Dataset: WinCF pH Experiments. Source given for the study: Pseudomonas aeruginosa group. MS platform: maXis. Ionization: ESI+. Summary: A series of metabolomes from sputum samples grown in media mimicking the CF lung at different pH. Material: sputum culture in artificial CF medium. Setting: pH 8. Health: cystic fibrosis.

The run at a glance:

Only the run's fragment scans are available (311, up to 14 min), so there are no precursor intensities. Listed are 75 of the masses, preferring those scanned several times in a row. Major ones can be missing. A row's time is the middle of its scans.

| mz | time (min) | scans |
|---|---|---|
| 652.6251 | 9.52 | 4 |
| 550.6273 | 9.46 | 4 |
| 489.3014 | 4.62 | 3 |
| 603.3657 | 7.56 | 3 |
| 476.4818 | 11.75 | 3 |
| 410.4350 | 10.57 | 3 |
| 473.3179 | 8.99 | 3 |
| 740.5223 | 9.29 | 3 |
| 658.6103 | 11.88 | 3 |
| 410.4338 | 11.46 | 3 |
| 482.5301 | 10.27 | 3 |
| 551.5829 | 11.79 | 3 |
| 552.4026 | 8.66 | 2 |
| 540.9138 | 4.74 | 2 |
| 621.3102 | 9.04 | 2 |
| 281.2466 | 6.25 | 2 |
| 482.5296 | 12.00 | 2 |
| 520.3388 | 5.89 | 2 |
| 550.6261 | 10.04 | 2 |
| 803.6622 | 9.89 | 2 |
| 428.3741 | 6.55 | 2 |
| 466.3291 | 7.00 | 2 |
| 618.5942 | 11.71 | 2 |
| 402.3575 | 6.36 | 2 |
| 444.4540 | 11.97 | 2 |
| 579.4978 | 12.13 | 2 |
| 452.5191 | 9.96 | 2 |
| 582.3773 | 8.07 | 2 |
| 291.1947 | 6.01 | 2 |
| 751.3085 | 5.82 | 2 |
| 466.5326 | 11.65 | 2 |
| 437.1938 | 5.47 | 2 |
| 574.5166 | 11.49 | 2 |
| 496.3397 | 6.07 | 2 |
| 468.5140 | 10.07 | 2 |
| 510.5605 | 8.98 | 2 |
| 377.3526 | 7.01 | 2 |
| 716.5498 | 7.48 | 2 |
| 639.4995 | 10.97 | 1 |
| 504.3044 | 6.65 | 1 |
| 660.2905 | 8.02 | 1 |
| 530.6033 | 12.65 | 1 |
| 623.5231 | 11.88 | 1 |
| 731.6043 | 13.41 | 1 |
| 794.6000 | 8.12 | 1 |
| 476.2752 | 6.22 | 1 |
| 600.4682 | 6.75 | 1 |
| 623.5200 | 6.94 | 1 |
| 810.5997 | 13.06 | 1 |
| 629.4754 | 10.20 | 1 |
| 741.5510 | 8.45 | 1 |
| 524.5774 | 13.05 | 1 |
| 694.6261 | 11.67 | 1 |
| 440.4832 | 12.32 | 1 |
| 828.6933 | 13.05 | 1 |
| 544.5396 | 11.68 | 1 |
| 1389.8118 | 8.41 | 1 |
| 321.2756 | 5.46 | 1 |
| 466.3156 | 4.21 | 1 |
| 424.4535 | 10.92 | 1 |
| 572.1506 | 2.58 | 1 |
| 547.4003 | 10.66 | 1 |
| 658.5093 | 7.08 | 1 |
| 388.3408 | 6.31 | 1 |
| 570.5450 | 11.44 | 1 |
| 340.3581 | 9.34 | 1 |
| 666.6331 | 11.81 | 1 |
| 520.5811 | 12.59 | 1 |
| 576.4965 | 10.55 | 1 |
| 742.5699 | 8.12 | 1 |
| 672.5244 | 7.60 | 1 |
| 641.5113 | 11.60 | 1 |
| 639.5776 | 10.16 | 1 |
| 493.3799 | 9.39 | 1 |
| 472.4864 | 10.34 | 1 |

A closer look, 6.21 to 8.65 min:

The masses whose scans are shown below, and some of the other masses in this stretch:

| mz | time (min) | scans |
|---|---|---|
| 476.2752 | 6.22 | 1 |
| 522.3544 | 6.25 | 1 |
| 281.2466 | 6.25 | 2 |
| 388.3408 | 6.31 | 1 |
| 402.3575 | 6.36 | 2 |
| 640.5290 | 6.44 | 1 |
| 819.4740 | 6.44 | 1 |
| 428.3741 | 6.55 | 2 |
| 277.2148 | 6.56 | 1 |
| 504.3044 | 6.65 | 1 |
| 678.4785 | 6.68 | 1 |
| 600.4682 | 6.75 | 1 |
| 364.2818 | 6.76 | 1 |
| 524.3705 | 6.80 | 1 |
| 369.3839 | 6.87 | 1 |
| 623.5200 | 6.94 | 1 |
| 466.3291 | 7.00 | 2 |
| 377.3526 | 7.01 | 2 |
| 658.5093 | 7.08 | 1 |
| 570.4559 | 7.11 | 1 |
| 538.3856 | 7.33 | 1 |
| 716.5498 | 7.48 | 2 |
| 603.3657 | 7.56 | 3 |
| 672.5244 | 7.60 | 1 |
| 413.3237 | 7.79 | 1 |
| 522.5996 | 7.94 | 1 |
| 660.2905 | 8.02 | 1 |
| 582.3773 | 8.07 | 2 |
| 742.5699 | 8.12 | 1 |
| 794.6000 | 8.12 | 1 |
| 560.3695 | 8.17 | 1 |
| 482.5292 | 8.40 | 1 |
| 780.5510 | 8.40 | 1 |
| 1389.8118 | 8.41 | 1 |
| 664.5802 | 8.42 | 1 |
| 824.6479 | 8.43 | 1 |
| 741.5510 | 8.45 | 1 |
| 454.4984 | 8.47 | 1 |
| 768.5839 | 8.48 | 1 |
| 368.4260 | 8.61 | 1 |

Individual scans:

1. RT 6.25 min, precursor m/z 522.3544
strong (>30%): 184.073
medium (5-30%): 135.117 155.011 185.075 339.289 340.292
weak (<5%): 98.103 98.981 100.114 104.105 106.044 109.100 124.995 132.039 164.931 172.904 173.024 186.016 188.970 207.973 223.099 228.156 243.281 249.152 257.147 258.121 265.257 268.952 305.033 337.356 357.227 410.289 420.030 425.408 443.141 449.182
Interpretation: Composition C26H53NO7P+; not identified further. Estimated probability 0.99. Likely class: Glycerophospholipids.
Annotated peaks:
  339.289 C21H39O3+
  186.016 C3H9NO6P+
  184.073 C5H15NO4P+
  155.011 C3H8O5P+
  135.117 C10H15+

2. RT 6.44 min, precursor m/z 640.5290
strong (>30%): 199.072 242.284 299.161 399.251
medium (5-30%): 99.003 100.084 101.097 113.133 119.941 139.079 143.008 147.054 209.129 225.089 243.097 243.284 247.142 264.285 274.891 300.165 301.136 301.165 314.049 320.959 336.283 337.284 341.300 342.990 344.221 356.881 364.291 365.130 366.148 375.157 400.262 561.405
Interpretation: By mass alone: 113.133 C8H17+, 101.097 C6H13O+.

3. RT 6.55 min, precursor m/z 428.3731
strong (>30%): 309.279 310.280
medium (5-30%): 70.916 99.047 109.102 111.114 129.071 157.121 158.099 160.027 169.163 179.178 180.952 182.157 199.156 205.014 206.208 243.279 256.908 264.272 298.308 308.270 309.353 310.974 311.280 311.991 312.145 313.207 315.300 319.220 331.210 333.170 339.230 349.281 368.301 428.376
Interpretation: Composition C25H50NO4+; not identified further. Estimated probability 0.91.
Annotated peaks:
  428.376 C25H50NO4+ precursor
  309.353 C22H45+
  309.279 C20H37O2+
  179.178 C13H23+
  129.071 C10H9+
  109.102 C8H13+

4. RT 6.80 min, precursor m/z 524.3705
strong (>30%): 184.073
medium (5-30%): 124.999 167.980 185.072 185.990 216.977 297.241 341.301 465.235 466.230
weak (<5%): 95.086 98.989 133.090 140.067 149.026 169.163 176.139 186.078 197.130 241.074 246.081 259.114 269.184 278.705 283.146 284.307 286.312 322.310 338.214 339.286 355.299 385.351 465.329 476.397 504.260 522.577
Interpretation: Composition C26H55NO7P+; not identified further. Estimated probability 1.00.
Annotated peaks:
  297.241 C18H33O3+
  283.146 C15H24O3P+
  184.073 C5H15NO4P+
  124.999 C2H6O4P+

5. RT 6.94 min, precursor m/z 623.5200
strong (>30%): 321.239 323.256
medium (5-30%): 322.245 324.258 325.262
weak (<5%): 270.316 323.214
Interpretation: Composition C36H72NaO6+; not identified further. Estimated probability 0.94.
Annotated peaks:
  321.239 C18H34NaO3+

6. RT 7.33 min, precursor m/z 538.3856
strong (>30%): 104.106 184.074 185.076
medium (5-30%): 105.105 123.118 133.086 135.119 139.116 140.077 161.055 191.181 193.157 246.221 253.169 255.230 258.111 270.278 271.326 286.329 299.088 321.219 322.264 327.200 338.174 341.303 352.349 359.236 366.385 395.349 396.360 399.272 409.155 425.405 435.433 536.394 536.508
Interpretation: LPC 19:0, C27H56NO7P, [M+H]+; lysophosphatidylcholine by its class-specific fragments. Branching and the place of the chain on the backbone are not determined.
Annotated peaks:
  341.303 C21H41O3+
  338.174 C14H29NO6P+
  321.219 C16H34O4P+
  270.278 C17H36NO+
  246.221 C17H28N+
  184.074 C5H15NO4P+
  104.106 C5H14NO+

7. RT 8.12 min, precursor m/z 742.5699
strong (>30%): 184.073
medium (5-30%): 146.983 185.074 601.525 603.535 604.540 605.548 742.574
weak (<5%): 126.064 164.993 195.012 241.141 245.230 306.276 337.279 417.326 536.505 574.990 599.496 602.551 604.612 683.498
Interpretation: C42H81NO7P+; most likely C42H80NO7P as [M+H]+. No structure assigned. Estimated probability 0.70. Likely class: Glycerophospholipids. This scan alone may not settle the call.
Annotated peaks:
  742.574 C42H81NO7P+ precursor
  683.498 C39H72O7P+ (C3H9N lost)
  605.548 C39H73O4+
  604.540 C35H75NO4P+
  603.535 C39H71O4+
  602.551 C39H72NO3+
  184.073 C5H15NO4P+
  146.983 C4H4O4P+

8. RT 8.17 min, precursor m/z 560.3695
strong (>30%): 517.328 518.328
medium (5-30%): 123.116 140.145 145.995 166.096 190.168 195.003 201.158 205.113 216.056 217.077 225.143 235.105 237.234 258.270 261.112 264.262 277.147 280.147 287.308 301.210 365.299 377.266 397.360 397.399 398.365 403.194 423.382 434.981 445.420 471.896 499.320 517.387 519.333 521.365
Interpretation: Best ion formula, uncertain: C27H56NNaO7P+. This scan alone may not settle the call.

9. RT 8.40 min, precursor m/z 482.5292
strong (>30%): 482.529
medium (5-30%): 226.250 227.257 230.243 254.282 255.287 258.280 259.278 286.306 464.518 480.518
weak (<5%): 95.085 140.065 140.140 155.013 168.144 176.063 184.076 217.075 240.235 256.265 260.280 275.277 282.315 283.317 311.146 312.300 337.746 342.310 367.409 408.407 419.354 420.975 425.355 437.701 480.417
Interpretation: Precursor loses H2O to 464.518. By mass alone: 95.085 C7H11+.

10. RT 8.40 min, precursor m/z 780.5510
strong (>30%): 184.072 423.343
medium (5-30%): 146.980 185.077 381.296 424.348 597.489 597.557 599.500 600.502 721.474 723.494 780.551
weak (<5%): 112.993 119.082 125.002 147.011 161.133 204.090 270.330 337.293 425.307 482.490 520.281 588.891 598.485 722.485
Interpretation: Probably PC 36:5, C44H78NO8P, as [M+H]+.

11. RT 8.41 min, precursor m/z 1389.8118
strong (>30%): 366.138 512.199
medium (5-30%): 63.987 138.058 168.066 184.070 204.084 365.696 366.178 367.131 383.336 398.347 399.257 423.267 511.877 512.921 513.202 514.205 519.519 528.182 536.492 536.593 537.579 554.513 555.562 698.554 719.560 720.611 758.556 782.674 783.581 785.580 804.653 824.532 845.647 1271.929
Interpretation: Best ion formula, uncertain: C66H121N2O28+. Estimated probability 0.80.
Ranked candidates for C66H120N2O28 [M+H]+:
  GalGb4Cer d18:1/16:0, CCCCCCCCCCCCCC=CC(O)C(COC1OC(CO)C(OC2OC(CO)C(OC3OC(CO)C(O)C(OC4OC(CO)C(O)C(OC5OC(CO)C(O)C(O)C5O)C4NC(C)=O)C3O)C(O)C2O)C(O)C1O)NC(=O)CCCCCCCCCCCCCCC 14%
  Fuc-GA1 t18:0/16:1, CCCCCCCCCC=CCCCCC(=O)NC(COC1OC(CO)C(OC2OC(CO)C(OC3OC(CO)C(O)C(OC4OC(CO)C(O)C(O)C4OC4OC(C)C(O)C(O)C4O)C3NC(C)=O)C(O)C2O)C(O)C1O)C(O)C(O)CCCCCCCCCCCCCC 13%
  NOR1 d18:1/16:0, CCCCCCCCCCCCCC=CC(O)C(COC1OC(CO)C(OC2OC(CO)C(OC3OC(CO)C(O)C(OC4OC(CO)C(OC5OC(CO)C(O)C(O)C5O)C(O)C4NC(C)=O)C3O)C(O)C2O)C(O)C1O)NC(=O)CCCCCCCCCCCCCCC 5%
  CCCCCCCCCCCCCC=CC(O)C(COC1OC(CO)C(OC2OC(CO)C(O)C(OC3OC(CO)C(OC4OC(CO)C(O)C(OC5OC(CO)C(O)C(O)C5O)C4O)C(O)C3NC(C)=O)C2O)C(O)C1O)NC(=O)CCCCCCCCCCCCCCC 4%
  none of these 64%
Annotated peaks:
  399.257 C18H39O9+
  366.138 C14H24NO10+
  168.066 C8H10NO3+

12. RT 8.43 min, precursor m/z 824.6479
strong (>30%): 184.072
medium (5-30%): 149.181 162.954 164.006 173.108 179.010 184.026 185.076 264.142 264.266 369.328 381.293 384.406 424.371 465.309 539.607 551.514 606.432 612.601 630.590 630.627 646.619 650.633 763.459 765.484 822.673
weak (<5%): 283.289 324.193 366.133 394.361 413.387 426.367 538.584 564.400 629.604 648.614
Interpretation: Level 3: PC O-40:4 | C48H90NO7P | [M+H]+. Sum composition; the individual chains are not resolved.
Annotated peaks:
  564.400 C29H59NO7P+
  551.514 C39H67O+
  324.193 C14H31NO5P+
  184.072 C5H15NO4P+
  179.010 C5H8O5P+

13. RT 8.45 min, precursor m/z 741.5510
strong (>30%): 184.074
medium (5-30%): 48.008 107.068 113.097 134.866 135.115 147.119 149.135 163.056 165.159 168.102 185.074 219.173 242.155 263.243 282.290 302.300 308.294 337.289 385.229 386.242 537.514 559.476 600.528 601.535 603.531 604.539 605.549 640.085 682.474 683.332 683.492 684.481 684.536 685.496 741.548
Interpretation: Precursor loses C3H9N to 682.474, C2H8NO4P to 600.528. By mass alone: 113.097 C7H13O+.

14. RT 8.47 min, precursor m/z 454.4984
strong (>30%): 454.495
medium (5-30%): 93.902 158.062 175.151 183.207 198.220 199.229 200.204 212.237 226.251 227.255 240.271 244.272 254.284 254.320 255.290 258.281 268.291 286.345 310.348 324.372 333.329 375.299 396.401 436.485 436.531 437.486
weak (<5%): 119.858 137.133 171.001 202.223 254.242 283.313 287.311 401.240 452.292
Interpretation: Best ion formula, uncertain: C30H64NO+.

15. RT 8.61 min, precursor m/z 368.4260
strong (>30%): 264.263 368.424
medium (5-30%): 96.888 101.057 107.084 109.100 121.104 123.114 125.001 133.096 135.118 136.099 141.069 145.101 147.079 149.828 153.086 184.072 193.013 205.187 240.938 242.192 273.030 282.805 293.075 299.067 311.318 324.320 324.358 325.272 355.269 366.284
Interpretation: By mass alone: 145.101 C11H13+, 141.069 C11H9+, 133.096 C5H13N2O2+, 109.100 C8H13+.

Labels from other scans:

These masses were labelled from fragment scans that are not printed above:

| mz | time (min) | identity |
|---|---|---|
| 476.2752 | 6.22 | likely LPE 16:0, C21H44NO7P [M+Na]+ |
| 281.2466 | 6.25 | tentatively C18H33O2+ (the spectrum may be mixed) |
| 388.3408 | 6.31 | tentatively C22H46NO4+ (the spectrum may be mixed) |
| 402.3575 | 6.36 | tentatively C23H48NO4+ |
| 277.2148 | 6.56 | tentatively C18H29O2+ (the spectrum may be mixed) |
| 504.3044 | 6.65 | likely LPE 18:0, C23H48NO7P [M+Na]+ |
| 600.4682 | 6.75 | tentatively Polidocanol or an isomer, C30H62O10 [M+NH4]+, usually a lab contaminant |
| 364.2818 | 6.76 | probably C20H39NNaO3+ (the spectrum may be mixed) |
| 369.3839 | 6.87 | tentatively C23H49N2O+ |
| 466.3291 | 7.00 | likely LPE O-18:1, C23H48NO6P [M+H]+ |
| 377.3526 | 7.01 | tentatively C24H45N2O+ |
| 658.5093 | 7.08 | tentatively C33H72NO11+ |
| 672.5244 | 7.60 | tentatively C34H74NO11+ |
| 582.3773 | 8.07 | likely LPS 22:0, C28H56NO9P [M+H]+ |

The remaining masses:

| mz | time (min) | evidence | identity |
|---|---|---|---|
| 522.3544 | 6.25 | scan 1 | C26H53NO7P+ |
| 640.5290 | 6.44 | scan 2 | no label |
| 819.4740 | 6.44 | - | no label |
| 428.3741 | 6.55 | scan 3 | C25H50NO4+ |
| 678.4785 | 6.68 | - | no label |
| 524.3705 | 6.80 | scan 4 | C26H55NO7P+ |
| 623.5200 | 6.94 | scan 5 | C36H72NaO6+ |
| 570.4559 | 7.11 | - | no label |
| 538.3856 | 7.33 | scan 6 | LPC 19:0, C27H56NO7P [M+H]+ |
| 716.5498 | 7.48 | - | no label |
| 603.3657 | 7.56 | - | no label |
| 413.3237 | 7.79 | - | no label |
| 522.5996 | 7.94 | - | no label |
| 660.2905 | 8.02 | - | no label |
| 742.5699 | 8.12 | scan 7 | probably C42H80NO7P [M+H]+ |
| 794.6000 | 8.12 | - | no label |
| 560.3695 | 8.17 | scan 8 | tentatively C27H56NNaO7P+ |
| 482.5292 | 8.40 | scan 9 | no label |
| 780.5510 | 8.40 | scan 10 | likely PC 36:5, C44H78NO8P [M+H]+ |
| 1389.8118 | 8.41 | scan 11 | tentatively C66H121N2O28+ |
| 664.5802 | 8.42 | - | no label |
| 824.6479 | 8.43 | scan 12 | PC O-40:4, C48H90NO7P [M+H]+ |
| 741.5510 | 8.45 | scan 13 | no label |
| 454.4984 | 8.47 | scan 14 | tentatively C30H64NO+ |
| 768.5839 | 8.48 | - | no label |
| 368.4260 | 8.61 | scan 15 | no label |